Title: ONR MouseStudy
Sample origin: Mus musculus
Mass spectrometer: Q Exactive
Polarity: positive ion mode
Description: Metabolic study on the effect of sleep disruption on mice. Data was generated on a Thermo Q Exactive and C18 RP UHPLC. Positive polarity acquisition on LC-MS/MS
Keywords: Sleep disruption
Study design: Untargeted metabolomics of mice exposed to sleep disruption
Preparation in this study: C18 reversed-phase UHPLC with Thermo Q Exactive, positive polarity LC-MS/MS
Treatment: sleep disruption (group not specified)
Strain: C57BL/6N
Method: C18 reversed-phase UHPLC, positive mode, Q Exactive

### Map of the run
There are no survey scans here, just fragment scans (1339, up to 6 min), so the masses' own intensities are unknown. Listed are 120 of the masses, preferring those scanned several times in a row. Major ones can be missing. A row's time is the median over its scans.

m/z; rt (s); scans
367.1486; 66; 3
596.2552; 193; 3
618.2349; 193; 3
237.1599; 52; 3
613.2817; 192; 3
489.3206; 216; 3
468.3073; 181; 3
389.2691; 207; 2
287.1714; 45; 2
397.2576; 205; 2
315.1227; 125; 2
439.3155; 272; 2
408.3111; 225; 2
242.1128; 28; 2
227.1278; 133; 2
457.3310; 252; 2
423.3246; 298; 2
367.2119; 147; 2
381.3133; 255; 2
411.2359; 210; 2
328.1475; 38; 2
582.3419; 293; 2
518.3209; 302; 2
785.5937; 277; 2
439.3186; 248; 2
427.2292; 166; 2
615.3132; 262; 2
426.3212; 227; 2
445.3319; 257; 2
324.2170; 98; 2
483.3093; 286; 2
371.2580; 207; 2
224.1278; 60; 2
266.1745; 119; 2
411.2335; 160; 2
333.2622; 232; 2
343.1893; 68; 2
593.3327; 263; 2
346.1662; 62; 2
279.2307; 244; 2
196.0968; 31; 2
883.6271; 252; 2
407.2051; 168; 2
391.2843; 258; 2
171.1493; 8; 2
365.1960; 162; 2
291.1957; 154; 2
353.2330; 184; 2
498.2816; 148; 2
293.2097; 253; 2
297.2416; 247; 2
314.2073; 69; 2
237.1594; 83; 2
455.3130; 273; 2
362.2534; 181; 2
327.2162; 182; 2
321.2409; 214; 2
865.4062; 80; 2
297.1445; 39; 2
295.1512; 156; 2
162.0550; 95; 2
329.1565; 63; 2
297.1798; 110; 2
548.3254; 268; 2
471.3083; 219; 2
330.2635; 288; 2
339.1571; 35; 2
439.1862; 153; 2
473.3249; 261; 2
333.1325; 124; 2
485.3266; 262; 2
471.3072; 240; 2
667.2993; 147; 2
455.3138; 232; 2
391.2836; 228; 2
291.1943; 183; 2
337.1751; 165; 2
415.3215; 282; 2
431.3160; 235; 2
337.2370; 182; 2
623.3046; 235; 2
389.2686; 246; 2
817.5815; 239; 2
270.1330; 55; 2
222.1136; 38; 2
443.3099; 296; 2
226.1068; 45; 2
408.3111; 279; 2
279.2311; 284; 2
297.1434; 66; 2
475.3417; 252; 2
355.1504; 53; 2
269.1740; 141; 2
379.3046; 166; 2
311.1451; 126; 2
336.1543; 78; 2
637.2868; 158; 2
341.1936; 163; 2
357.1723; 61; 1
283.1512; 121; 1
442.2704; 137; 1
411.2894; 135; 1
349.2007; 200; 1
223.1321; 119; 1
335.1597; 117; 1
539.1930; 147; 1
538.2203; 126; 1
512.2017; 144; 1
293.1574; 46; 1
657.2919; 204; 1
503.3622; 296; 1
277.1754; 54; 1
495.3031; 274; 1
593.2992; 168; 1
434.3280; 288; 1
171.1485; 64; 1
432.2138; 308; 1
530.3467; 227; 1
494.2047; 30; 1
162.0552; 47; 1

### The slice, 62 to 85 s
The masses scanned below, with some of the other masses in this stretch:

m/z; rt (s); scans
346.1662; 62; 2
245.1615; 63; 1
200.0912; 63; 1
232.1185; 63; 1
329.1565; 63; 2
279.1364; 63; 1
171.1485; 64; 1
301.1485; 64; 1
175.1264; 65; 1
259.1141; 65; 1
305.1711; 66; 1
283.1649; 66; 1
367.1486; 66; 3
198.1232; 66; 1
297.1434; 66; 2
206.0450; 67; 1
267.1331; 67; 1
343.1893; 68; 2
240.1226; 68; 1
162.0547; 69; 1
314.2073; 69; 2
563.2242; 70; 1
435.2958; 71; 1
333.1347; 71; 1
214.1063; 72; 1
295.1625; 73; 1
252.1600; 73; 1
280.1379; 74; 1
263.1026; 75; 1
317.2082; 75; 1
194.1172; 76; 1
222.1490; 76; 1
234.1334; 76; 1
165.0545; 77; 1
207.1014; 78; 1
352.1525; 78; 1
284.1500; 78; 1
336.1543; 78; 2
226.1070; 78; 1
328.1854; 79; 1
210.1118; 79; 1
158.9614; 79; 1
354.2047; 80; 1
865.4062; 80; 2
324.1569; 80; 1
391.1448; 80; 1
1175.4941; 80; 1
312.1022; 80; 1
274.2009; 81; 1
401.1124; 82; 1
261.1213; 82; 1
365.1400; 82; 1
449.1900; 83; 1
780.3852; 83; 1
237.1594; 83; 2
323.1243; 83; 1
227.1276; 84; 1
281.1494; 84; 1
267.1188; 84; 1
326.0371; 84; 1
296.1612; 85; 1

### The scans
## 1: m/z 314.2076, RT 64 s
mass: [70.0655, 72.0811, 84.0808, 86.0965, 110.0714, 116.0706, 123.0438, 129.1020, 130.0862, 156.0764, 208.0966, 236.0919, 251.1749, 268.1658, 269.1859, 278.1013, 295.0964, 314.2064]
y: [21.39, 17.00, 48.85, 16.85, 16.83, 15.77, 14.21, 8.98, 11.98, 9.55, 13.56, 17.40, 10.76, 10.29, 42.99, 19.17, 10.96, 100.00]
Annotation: The ion is C15H28N3O4+. A better scan would help confirm this. Estimated probability 0.93.
Peak assignments:
- 70.0655 C4H8N+
- 72.0811 C4H10N+
- 84.0808 C5H10N+
- 86.0965 C5H12N+
- 110.0714 C5H8N3+
- 116.0706 C5H10NO2+
- 123.0438 C7H7O2+
- 129.1020 C6H13N2O+
- 130.0862 C6H12NO2+
- 156.0764 C6H10N3O2+
- 251.1749 C14H23N2O2+
- 268.1658 C13H22N3O3+
- 269.1859 C14H25N2O3+
- 314.2064 C15H28N3O4+ (precursor)

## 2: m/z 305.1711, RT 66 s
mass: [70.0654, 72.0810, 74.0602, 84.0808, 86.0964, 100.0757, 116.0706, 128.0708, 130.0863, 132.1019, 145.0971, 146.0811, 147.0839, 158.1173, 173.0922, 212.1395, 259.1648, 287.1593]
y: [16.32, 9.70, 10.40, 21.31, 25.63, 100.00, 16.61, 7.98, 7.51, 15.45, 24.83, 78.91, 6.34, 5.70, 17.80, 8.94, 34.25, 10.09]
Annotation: C13H25N2O6+; most likely C13H24N2O6 as [M+H]+. No structure assigned. Estimated probability 0.97. Class: Carboxylic acids and derivatives.
Ranked candidates for C13H24N2O6 [M+H]+:
- 0.05 CCC(C)C(NC(=O)C(NC(C)C(=O)O)C(C)O)C(=O)O (in silico)
- 0.05 CCC(C)C(NC(=O)C(C)NC(C(=O)O)C(C)O)C(=O)O (in silico)
- 0.90 something else
Peak assignments:
- 70.0654 C4H8N+
- 72.0810 C4H10N+
- 74.0602 C3H8NO+
- 84.0808 C5H10N+
- 86.0964 C5H12N+
- 100.0757 C5H10NO+
- 116.0706 C5H10NO2+
- 128.0708 C6H10NO2+
- 130.0863 C6H12NO2+
- 132.1019 C6H14NO2+
- 146.0811 C6H12NO3+
- 158.1173 C8H16NO2+
- 173.0922 C7H13N2O3+
- 259.1648 C12H23N2O4+
- 287.1593 C13H23N2O5+

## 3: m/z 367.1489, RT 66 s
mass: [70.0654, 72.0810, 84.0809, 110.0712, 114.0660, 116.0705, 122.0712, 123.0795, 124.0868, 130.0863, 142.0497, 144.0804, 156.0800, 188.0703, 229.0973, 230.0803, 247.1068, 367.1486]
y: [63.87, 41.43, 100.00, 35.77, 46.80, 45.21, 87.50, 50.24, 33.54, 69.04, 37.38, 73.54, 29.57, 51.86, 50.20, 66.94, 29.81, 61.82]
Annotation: [M+H]+ of C17H22N2O7; a weak lead is 1-beta-D-Glucopyranosyl-L-tryptophan, NC(Cc1cn(C2OC(CO)C(O)C(O)C2O)c2ccccc12)C(=O)O or something close to it. Estimated probability 0.68.
Ranked candidates for C17H22N2O7 [M+H]+:
- 0.20 1-beta-D-Glucopyranosyl-L-tryptophan, NC(Cc1cn(C2OC(CO)C(O)C(O)C2O)c2ccccc12)C(=O)O
- 0.07 Tryptophan 2-C-mannoside, NC(Cc1c(C2OC(CO)C(O)C(O)C2O)[nH]c2ccccc12)C(=O)O
- 0.73 something else
Peak assignments:
- 70.0654 C4H8N+
- 72.0810 C4H10N+
- 84.0809 C5H10N+
- 116.0705 C5H10NO2+
- 123.0795 C8H11O+
- 130.0863 C6H12NO2+
- 142.0497 C6H8NO3+
- 144.0804 C10H10N+
- 156.0800 C11H10N+
- 188.0703 C11H10NO2+
- 229.0973 C13H13N2O2+
- 230.0803 C13H12NO3+
- 247.1068 C13H15N2O3+
- 367.1486 C17H23N2O7+ (precursor)

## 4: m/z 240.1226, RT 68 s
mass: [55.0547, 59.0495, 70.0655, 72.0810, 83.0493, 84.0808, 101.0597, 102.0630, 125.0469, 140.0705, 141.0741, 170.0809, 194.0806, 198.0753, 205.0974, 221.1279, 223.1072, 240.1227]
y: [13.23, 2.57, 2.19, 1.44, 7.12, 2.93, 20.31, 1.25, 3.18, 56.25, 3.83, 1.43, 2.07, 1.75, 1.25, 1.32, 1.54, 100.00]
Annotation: The ion is C12H18NO4+. Estimated probability 0.99.
Ranked candidates for C12H17NO4 [M+H]+:
- 0.17 CCc1c(O)c(=O)ccn1CCCCC(=O)O (in silico)
- 0.83 something else
Peak assignments:
- 55.0547 C4H7+
- 59.0495 C3H7O+
- 83.0493 C5H7O+
- 84.0808 C5H10N+
- 101.0597 C5H9O2+
- 140.0705 C7H10NO2+
- 240.1227 C12H18NO4+ (precursor)

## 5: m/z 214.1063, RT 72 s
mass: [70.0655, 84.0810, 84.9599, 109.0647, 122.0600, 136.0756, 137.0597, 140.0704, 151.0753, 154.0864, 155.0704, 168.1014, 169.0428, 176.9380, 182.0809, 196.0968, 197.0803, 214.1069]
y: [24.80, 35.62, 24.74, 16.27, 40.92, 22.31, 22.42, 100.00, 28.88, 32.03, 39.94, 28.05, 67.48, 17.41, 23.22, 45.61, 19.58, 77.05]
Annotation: The ion is C10H16NO4+. Estimated probability 1.00.
Ranked candidates for C10H12O4 [M+NH4]+:
- 0.11 Cantharidin, CC12C(=O)OC(=O)C1(C)C1CCC2O1
- 0.89 something else
Peak assignments:
- 70.0655 C4H8N+
- 84.0810 C5H10N+
- 109.0647 C7H9O+
- 122.0600 C7H8NO+
- 136.0756 C8H10NO+
- 137.0597 C8H9O2+
- 140.0704 C7H10NO2+
- 151.0753 C9H11O2+
- 154.0864 C8H12NO2+
- 155.0704 C8H11O3+
- 168.1014 C9H14NO2+
- 182.0809 C9H12NO3+
- 196.0968 C10H14NO3+
- 197.0803 C10H13O4+
- 214.1069 C10H16NO4+ (precursor)

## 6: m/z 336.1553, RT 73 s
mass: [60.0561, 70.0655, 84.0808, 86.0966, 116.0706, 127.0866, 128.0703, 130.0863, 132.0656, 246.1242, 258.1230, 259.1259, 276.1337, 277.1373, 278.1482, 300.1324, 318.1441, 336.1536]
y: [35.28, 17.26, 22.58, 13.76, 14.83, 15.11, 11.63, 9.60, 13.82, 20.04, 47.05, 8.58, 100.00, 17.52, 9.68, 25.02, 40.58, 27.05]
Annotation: C16H22N3O5+; most likely C16H21N3O5 as [M+H]+. No structure assigned. Estimated probability 0.73.
Peak assignments:
- 70.0655 C4H8N+
- 84.0808 C5H10N+
- 86.0966 C5H12N+
- 116.0706 C5H10NO2+
- 127.0866 C6H11N2O+
- 128.0703 C6H10NO2+
- 130.0863 C6H12NO2+
- 132.0656 C5H10NO3+
- 246.1242 C13H16N3O2+
- 258.1230 C14H16N3O2+
- 276.1337 C14H18N3O3+
- 278.1482 C14H20N3O3+
- 300.1324 C16H18N3O3+
- 318.1441 C16H20N3O4+
- 336.1536 C16H22N3O5+ (precursor)

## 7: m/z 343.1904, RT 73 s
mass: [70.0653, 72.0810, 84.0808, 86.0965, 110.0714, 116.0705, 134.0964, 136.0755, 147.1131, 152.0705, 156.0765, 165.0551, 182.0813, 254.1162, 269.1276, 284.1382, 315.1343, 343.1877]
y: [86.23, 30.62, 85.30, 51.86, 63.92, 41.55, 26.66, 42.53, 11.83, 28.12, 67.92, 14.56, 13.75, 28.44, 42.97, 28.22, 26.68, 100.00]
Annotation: By mass alone: 134.0964 C9H12N+, 116.0705 C5H10NO2+, 86.0965 C5H12N+, 84.0808 C5H10N+, 72.0810 C4H10N+, 70.0653 C4H8N+. Often a marker: 86.0965 (leucine or isoleucine immonium), 84.0808 (lysine or pipecolate immonium), 70.0653 (proline immonium); isomers are possible. No formula scored well. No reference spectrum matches.

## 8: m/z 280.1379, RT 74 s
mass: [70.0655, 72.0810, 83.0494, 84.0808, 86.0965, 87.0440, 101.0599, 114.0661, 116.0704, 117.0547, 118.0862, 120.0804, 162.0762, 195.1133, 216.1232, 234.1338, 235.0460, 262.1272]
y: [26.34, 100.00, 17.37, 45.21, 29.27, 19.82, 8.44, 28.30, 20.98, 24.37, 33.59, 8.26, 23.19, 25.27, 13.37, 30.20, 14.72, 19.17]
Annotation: C11H22NO7+; most likely C11H21NO7 as [M+H]+. No structure assigned. Estimated probability 0.97.
Peak assignments:
- 70.0655 C4H8N+
- 72.0810 C4H10N+
- 83.0494 C5H7O+
- 84.0808 C5H10N+
- 86.0965 C5H12N+
- 87.0440 C4H7O2+
- 101.0599 C5H9O2+
- 116.0704 C5H10NO2+
- 117.0547 C5H9O3+
- 118.0862 C5H12NO2+
- 120.0804 C8H10N+
- 162.0762 C6H12NO4+
- 216.1232 C10H18NO4+
- 234.1338 C10H20NO5+
- 262.1272 C11H20NO6+

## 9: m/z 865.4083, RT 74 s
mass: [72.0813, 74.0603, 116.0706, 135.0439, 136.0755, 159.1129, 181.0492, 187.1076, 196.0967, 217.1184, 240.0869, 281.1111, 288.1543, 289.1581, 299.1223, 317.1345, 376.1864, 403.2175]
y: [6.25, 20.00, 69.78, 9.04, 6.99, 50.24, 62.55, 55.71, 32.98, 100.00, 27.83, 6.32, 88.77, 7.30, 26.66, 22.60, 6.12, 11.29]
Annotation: By mass alone: 116.0706 C5H10NO2+, 74.0603 C3H8NO+, 72.0813 C4H10N+. No formula scored well. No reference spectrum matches.

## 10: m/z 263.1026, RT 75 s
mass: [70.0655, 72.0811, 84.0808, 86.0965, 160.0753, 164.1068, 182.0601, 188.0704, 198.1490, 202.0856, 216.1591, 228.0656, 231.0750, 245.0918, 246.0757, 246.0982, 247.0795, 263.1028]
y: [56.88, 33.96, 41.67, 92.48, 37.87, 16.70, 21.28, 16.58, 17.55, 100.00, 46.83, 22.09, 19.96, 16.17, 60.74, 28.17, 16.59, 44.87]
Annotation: C13H15N2O4+; most likely C13H14N2O4 as [M+H]+. No structure assigned. Estimated probability 0.93.
Peak assignments:
- 70.0655 C4H8N+
- 72.0811 C4H10N+
- 84.0808 C5H10N+
- 160.0753 C10H10NO+
- 164.1068 C10H14NO+
- 182.0601 C12H8NO+
- 188.0704 C11H10NO2+
- 202.0856 C12H12NO2+
- 228.0656 C13H10NO3+
- 231.0750 C12H11N2O3+
- 245.0918 C13H13N2O3+
- 246.0757 C13H12NO4+
- 246.0982 C13H14N2O3+•
- 263.1028 C13H15N2O4+ (precursor)

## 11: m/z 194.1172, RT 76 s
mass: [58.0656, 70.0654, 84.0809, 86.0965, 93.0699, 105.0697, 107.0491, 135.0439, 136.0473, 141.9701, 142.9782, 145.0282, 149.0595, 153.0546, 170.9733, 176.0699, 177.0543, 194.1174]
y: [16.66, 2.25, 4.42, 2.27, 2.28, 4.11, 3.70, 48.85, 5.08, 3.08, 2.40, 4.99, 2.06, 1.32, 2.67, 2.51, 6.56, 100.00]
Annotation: The ion is C11H16NO2+. Estimated probability 1.00.
Peak assignments:
- 58.0656 C3H8N+
- 70.0654 C4H8N+
- 84.0809 C5H10N+
- 86.0965 C5H12N+
- 93.0699 C7H9+
- 105.0697 C8H9+
- 107.0491 C7H7O+
- 135.0439 C8H7O2+
- 149.0595 C9H9O2+
- 194.1174 C11H16NO2+ (precursor)

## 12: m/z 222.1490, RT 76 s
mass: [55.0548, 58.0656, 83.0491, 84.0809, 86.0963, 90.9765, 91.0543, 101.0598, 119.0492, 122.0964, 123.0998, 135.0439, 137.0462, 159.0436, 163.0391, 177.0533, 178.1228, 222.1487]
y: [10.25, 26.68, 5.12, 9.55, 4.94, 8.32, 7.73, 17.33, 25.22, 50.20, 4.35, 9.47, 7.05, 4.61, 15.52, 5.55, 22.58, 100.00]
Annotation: The ion is C13H20NO2+. Estimated probability 0.95.
Peak assignments:
- 55.0548 C4H7+
- 58.0656 C3H8N+
- 83.0491 C5H7O+
- 84.0809 C5H10N+
- 86.0963 C5H12N+
- 91.0543 C7H7+
- 101.0598 C5H9O2+
- 119.0492 C8H7O+
- 122.0964 C8H12N+
- 135.0439 C8H7O2+
- 137.0462 C7H7NO2+•
- 178.1228 C11H16NO+
- 222.1487 C13H20NO2+ (precursor)

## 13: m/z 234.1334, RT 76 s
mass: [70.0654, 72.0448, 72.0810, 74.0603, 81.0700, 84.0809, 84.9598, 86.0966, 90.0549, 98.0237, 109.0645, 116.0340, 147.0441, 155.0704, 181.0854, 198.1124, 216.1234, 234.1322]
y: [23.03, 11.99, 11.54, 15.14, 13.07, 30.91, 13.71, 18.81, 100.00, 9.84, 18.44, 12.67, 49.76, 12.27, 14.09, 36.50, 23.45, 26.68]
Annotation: C10H20NO5+; most likely C10H19NO5 as [M+H]+. No structure assigned. Estimated probability 0.97.
Ranked candidates for C10H19NO5 [M+H]+:
- 0.45 CC(O)C(C)(C)C(O)C(=O)NCCC(=O)O
- 0.55 something else
Peak assignments:
- 70.0654 C4H8N+
- 72.0448 C3H6NO+
- 72.0810 C4H10N+
- 74.0603 C3H8NO+
- 81.0700 C6H9+
- 84.0809 C5H10N+
- 86.0966 C5H12N+
- 90.0549 C3H8NO2+
- 98.0237 C4H4NO2+
- 109.0645 C7H9O+
- 116.0340 C4H6NO3+
- 155.0704 C8H11O3+
- 181.0854 C10H13O3+
- 198.1124 C10H16NO3+
- 216.1234 C10H18NO4+
- 234.1322 C10H20NO5+ (precursor)

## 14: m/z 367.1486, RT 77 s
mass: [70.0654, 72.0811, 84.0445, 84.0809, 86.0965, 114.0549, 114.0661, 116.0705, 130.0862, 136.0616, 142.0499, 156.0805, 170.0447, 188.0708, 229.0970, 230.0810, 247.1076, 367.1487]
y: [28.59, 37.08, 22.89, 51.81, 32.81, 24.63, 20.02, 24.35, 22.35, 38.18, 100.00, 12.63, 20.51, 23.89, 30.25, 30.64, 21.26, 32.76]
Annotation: Best ion formula, uncertain: C17H23N2O7+. Estimated probability 0.72.
Peak assignments:
- 70.0654 C4H8N+
- 72.0811 C4H10N+
- 84.0445 C4H6NO+
- 84.0809 C5H10N+
- 86.0965 C5H12N+
- 114.0549 C5H8NO2+
- 116.0705 C5H10NO2+
- 130.0862 C6H12NO2+
- 142.0499 C6H8NO3+
- 156.0805 C11H10N+
- 170.0447 C7H8NO4+
- 188.0708 C11H10NO2+
- 229.0970 C13H13N2O2+
- 230.0810 C13H12NO3+
- 247.1076 C13H15N2O3+
- 367.1487 C17H23N2O7+ (precursor)

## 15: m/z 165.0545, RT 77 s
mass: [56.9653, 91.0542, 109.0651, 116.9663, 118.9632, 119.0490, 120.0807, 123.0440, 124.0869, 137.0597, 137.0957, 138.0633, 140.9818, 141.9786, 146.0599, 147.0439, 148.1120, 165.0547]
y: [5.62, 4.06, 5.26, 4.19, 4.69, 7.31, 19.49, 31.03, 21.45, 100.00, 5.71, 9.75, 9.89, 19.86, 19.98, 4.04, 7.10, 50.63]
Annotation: Mass differences fit CO to 137.0597, C2H2O to 123.0440. Tentative formulas, best first: C9H9O3+ 0.83. Top candidate: [M+H]+ of C9H8O3. If C9H9O3+: peaks explained: 147.0439 C9H7O2+, 137.0597 C8H9O2+, 123.0440 C7H7O2+, 119.0490 C8H7O+, 109.0651 C7H9O+, 91.0542 C7H7+. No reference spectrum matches.

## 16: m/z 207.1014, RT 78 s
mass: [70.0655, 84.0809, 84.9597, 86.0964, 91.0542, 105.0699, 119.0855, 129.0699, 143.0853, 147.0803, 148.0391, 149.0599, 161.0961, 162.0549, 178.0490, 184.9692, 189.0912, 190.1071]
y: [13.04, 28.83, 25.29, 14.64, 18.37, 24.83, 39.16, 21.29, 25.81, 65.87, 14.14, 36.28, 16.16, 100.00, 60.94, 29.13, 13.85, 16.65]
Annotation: Mass differences fit H2O to 189.0912, CH2O2 to 161.0961, C2H4O2 to 147.0803, CH2O2 + H2O to 143.0853. By mass alone: 143.0853 C11H11+, 129.0699 C10H9+, 119.0855 C9H11+, 105.0699 C8H9+, 91.0542 C7H7+, 86.0964 C5H12N+, 84.0809 C5H10N+, 70.0655 C4H8N+. Often a marker: 91.0542 (benzyl or tropylium), 84.0809 (lysine or pipecolate immonium); isomers are possible. No formula scored well. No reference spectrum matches.

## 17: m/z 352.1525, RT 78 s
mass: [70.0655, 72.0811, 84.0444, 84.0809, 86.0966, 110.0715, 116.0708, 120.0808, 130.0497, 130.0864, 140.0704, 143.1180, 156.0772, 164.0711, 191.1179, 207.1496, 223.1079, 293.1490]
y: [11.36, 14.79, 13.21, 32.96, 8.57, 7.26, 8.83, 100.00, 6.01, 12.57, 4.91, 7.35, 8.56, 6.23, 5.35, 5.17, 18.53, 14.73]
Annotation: C16H22N3O6+; most likely C16H21N3O6 as [M+H]+. No structure assigned. Estimated probability 0.95. Class: Carboxylic acids and derivatives.
Ranked candidates for C16H21N3O6 [M+H]+:
- 0.20 NC(CCC(=O)NC(Cc1ccccc1)C(=O)NCC(=O)O)C(=O)O (in silico)
- 0.04 Glu-Phe-Gly, NC(CCC(=O)O)C(=O)NC(Cc1ccccc1)C(=O)NCC(=O)O
- 0.03 Gly-Phe-Glu, NCC(=O)NC(Cc1ccccc1)C(=O)NC(CCC(=O)O)C(=O)O
- 0.73 something else
Peak assignments:
- 70.0655 C4H8N+
- 72.0811 C4H10N+
- 84.0444 C4H6NO+
- 84.0809 C5H10N+
- 86.0966 C5H12N+
- 110.0715 C5H8N3+
- 116.0708 C5H10NO2+
- 120.0808 C8H10N+
- 130.0497 C5H8NO3+
- 130.0864 C6H12NO2+
- 140.0704 C7H10NO2+
- 143.1180 C7H15N2O+
- 156.0772 C6H10N3O2+
- 164.0711 C9H10NO2+
- 191.1179 C11H15N2O+
- 207.1496 C12H19N2O+
- 223.1079 C11H15N2O3+
- 293.1490 C15H21N2O4+

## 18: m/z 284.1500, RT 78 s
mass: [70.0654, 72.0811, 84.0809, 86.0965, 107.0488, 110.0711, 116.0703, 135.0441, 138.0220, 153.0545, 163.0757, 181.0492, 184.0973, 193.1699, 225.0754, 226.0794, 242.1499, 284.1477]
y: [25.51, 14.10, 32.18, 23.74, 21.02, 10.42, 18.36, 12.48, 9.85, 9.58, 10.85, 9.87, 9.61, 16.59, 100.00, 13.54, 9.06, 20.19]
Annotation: C14H22NO5+; most likely C14H22NO5 as [M]+. No structure assigned. A better scan would help confirm this. Estimated probability 0.84.
Ranked candidates for C14H22NO5 [M]+:
- 0.17 COc1cc(C(=O)OCC[N+](C)(C)C)cc(OC)c1O (in silico)
- 0.83 something else
Peak assignments:
- 70.0654 C4H8N+
- 72.0811 C4H10N+
- 84.0809 C5H10N+
- 86.0965 C5H12N+
- 107.0488 C7H7O+
- 116.0703 C5H10NO2+
- 135.0441 C8H7O2+
- 153.0545 C8H9O3+
- 163.0757 C10H11O2+
- 181.0492 C9H9O4+
- 184.0973 C9H14NO3+
- 225.0754 C11H13O5+
- 284.1477 C14H22NO5+ (precursor)

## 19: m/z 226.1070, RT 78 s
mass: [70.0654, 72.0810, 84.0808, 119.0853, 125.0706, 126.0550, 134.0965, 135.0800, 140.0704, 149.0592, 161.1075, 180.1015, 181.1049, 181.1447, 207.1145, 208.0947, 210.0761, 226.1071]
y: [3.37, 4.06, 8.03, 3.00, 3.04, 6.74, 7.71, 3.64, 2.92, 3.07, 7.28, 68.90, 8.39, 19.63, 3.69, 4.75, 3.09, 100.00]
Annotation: C11H16NO4+; most likely C11H15NO4 as [M+H]+. No structure assigned. Estimated probability 0.95.
Peak assignments:
- 70.0654 C4H8N+
- 72.0810 C4H10N+
- 84.0808 C5H10N+
- 119.0853 C9H11+
- 126.0550 C6H8NO2+
- 134.0965 C9H12N+
- 135.0800 C9H11O+
- 140.0704 C7H10NO2+
- 149.0592 C9H9O2+
- 180.1015 C10H14NO2+
- 210.0761 C10H12NO4+
- 226.1071 C11H16NO4+ (precursor)

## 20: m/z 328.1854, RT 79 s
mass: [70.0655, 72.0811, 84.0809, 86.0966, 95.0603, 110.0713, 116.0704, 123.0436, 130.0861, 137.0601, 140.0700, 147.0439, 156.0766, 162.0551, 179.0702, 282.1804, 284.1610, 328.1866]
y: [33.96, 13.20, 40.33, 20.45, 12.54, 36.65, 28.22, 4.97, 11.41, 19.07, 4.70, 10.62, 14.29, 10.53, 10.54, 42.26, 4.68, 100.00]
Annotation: C15H26N3O5+; most likely C15H25N3O5 as [M+H]+. No structure assigned. Estimated probability 0.84. Class: Carboxylic acids and derivatives.
Ranked candidates for C15H25N3O5 [M+H]+:
- 0.11 O=C(CCCCCCC(O)CO)NC(Cc1cnc[nH]1)C(=O)O (in silico)
- 0.89 something else
Peak assignments:
- 70.0655 C4H8N+
- 72.0811 C4H10N+
- 84.0809 C5H10N+
- 86.0966 C5H12N+
- 95.0603 C5H7N2+
- 110.0713 C5H8N3+
- 116.0704 C5H10NO2+
- 123.0436 C7H7O2+
- 130.0861 C6H12NO2+
- 137.0601 C8H9O2+
- 140.0700 C7H10NO2+
- 147.0439 C9H7O2+
- 156.0766 C6H10N3O2+
- 162.0551 C9H8NO2+
- 179.0702 C10H11O3+
- 282.1804 C14H24N3O3+
- 284.1610 C13H22N3O4+
- 328.1866 C15H26N3O5+ (precursor)

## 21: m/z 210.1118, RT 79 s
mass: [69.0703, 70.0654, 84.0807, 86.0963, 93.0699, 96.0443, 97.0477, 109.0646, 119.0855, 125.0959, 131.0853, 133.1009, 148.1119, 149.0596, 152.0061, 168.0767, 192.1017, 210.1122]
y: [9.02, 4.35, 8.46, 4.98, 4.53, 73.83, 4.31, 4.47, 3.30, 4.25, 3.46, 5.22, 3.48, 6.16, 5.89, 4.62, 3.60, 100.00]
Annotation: The ion is C11H16NO3+. Estimated probability 0.94.
Ranked candidates for C11H15NO3 [M+H]+:
- 0.15 CCC(C)C(C(=O)O)n1ccccc1=O (in silico)
- 0.05 2-(2-formylpyrrol-1-yl)-3-methylpentanoic acid, CCC(C)C(C(=O)O)n1cccc1C=O
- 0.80 something else
Peak assignments:
- 69.0703 C5H9+
- 70.0654 C4H8N+
- 84.0807 C5H10N+
- 86.0963 C5H12N+
- 93.0699 C7H9+
- 96.0443 C5H6NO+
- 109.0646 C7H9O+
- 119.0855 C9H11+
- 125.0959 C8H13O+
- 131.0853 C10H11+
- 148.1119 C10H14N+
- 149.0596 C9H9O2+
- 192.1017 C11H14NO2+
- 210.1122 C11H16NO3+ (precursor)

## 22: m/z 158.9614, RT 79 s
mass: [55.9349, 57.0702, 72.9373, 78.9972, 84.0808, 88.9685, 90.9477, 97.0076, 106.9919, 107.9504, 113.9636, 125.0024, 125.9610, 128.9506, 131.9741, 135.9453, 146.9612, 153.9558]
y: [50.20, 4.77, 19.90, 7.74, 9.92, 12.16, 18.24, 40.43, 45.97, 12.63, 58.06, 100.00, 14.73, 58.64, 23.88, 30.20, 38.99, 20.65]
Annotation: Reads as salt cluster ion. Estimated probability 0.80.

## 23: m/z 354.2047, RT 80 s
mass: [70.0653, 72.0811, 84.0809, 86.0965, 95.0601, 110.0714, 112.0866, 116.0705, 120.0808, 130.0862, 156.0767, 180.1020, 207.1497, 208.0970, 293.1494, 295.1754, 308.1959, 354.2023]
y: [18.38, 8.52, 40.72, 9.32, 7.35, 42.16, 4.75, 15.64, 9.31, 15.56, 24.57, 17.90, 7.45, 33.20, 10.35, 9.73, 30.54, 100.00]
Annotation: C17H28N3O5+; most likely C17H27N3O5 as [M+H]+. No structure assigned. Estimated probability 0.71.
Peak assignments:
- 70.0653 C4H8N+
- 72.0811 C4H10N+
- 84.0809 C5H10N+
- 86.0965 C5H12N+
- 95.0601 C5H7N2+
- 110.0714 C5H8N3+
- 112.0866 C5H10N3+
- 116.0705 C5H10NO2+
- 120.0808 C8H10N+
- 130.0862 C6H12NO2+
- 156.0767 C6H10N3O2+
- 180.1020 C10H14NO2+
- 207.1497 C12H19N2O+
- 208.0970 C11H14NO3+
- 293.1494 C15H21N2O4+
- 308.1959 C16H26N3O3+
- 354.2023 C17H28N3O5+ (precursor)

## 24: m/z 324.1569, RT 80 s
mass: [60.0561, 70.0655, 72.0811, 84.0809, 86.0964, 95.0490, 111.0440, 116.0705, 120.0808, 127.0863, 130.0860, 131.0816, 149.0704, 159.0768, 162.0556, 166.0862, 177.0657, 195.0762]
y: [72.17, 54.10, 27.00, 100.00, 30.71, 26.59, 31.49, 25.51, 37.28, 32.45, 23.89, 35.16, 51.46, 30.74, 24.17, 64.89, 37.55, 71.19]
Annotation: C15H22N3O5+; most likely C15H21N3O5 as [M+H]+. No structure assigned. A better scan would help confirm this. Estimated probability 0.77.
Peak assignments:
- 70.0655 C4H8N+
- 72.0811 C4H10N+
- 84.0809 C5H10N+
- 86.0964 C5H12N+
- 95.0490 C6H7O+
- 111.0440 C6H7O2+
- 116.0705 C5H10NO2+
- 120.0808 C8H10N+
- 127.0863 C6H11N2O+
- 130.0860 C6H12NO2+
- 131.0816 C5H11N2O2+
- 149.0704 C8H9N2O+
- 159.0768 C6H11N2O3+
- 162.0556 C9H8NO2+
- 166.0862 C9H12NO2+
- 177.0657 C9H9N2O2+
- 195.0762 C9H11N2O3+

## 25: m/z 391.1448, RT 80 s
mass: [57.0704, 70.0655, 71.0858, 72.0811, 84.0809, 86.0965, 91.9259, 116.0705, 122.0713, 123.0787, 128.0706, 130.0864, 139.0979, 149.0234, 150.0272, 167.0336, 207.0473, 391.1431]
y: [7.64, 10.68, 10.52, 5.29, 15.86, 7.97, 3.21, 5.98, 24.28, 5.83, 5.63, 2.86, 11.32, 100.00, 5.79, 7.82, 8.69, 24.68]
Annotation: By mass alone: 116.0705 C5H10NO2+, 86.0965 C5H12N+, 84.0809 C5H10N+, 72.0811 C4H10N+, 71.0858 C5H11+, 70.0655 C4H8N+, 57.0704 C4H9+. Often a marker: 84.0809 (lysine or pipecolate immonium); isomers are possible. No formula scored well. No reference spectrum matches.

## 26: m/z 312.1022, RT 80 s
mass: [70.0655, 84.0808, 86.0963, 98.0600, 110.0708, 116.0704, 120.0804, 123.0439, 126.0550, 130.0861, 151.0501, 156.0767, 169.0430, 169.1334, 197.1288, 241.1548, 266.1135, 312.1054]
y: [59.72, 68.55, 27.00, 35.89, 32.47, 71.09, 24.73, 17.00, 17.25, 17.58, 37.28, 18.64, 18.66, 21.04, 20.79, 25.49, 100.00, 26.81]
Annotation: Best ion formula, uncertain: C13H18N3O4S+. Estimated probability 0.66.
Peak assignments:
- 70.0655 C4H8N+
- 84.0808 C5H10N+
- 86.0963 C5H12N+
- 98.0600 C5H8NO+
- 110.0708 C5H8N3+
- 116.0704 C5H10NO2+
- 120.0804 C8H10N+
- 123.0439 C7H7O2+
- 126.0550 C6H8NO2+
- 130.0861 C6H12NO2+
- 151.0501 C7H7N2O2+
- 156.0767 C6H10N3O2+
- 169.0430 C7H9N2OS+
- 197.1288 C10H17N2O2+
- 266.1135 C12H16N3O4+

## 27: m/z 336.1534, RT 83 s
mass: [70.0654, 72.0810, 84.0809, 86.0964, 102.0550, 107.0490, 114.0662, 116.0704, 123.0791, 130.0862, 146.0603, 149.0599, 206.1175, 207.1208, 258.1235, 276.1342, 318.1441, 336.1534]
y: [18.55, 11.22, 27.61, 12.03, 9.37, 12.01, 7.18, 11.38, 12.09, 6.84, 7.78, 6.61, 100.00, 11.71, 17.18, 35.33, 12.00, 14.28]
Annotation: C16H22N3O5+; most likely C16H21N3O5 as [M+H]+. No structure assigned. A better scan would help confirm this. Estimated probability 0.82.
Peak assignments:
- 70.0654 C4H8N+
- 72.0810 C4H10N+
- 84.0809 C5H10N+
- 86.0964 C5H12N+
- 102.0550 C4H8NO2+
- 107.0490 C7H7O+
- 114.0662 C4H8N3O+
- 116.0704 C5H10NO2+
- 123.0791 C6H9N3+•
- 130.0862 C6H12NO2+
- 146.0603 C9H8NO+
- 149.0599 C9H9O2+
- 206.1175 C12H16NO2+
- 258.1235 C14H16N3O2+
- 276.1342 C14H18N3O3+
- 318.1441 C16H20N3O4+
- 336.1534 C16H22N3O5+ (precursor)

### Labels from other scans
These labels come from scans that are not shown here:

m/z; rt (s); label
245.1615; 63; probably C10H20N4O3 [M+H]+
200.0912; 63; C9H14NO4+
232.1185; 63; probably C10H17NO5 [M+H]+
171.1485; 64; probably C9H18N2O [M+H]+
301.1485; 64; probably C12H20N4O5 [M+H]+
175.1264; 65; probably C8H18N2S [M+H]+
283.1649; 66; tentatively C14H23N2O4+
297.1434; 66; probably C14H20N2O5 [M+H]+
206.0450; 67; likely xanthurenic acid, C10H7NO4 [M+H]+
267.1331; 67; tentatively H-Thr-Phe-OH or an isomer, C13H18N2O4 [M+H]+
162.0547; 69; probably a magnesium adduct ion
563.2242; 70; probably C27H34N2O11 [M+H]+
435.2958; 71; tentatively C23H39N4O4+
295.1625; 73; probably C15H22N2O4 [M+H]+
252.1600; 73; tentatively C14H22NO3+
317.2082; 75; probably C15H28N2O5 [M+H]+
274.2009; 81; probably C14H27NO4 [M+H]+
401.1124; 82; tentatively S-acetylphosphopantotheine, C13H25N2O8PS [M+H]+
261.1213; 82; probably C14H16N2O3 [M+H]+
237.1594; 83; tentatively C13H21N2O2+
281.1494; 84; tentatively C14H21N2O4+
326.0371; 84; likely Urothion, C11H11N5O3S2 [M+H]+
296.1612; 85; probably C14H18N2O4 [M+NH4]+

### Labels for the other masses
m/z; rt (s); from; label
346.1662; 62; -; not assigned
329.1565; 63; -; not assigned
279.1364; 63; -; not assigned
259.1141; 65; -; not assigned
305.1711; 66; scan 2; probably C13H24N2O6 [M+H]+
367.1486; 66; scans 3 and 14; tentatively 1-beta-D-Glucopyranosyl-L-tryptophan or an isomer, C17H22N2O7 [M+H]+
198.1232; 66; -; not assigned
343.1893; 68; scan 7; not assigned
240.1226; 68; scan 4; C12H18NO4+
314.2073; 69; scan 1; probably C15H28N3O4+
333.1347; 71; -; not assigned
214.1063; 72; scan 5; C10H16NO4+
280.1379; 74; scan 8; probably C11H21NO7 [M+H]+
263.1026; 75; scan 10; probably C13H14N2O4 [M+H]+
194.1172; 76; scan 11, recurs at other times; C11H16NO2+ (perhaps background, or a peak's tail)
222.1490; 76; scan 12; C13H20NO2+
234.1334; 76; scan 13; probably C10H19NO5 [M+H]+
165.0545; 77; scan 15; not assigned
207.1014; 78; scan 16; not assigned
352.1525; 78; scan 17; probably C16H21N3O6 [M+H]+
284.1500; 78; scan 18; probably C14H22NO5 [M]+
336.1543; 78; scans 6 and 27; probably C16H21N3O5 [M+H]+
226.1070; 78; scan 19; probably C11H15NO4 [M+H]+
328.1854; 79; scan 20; probably C15H25N3O5 [M+H]+
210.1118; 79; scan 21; C11H16NO3+
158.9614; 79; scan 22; probably a salt cluster ion
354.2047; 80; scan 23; probably C17H27N3O5 [M+H]+
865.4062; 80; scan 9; not assigned
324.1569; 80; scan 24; probably C15H21N3O5 [M+H]+
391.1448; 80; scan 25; not assigned
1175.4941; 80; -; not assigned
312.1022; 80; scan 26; tentatively C13H18N3O4S+
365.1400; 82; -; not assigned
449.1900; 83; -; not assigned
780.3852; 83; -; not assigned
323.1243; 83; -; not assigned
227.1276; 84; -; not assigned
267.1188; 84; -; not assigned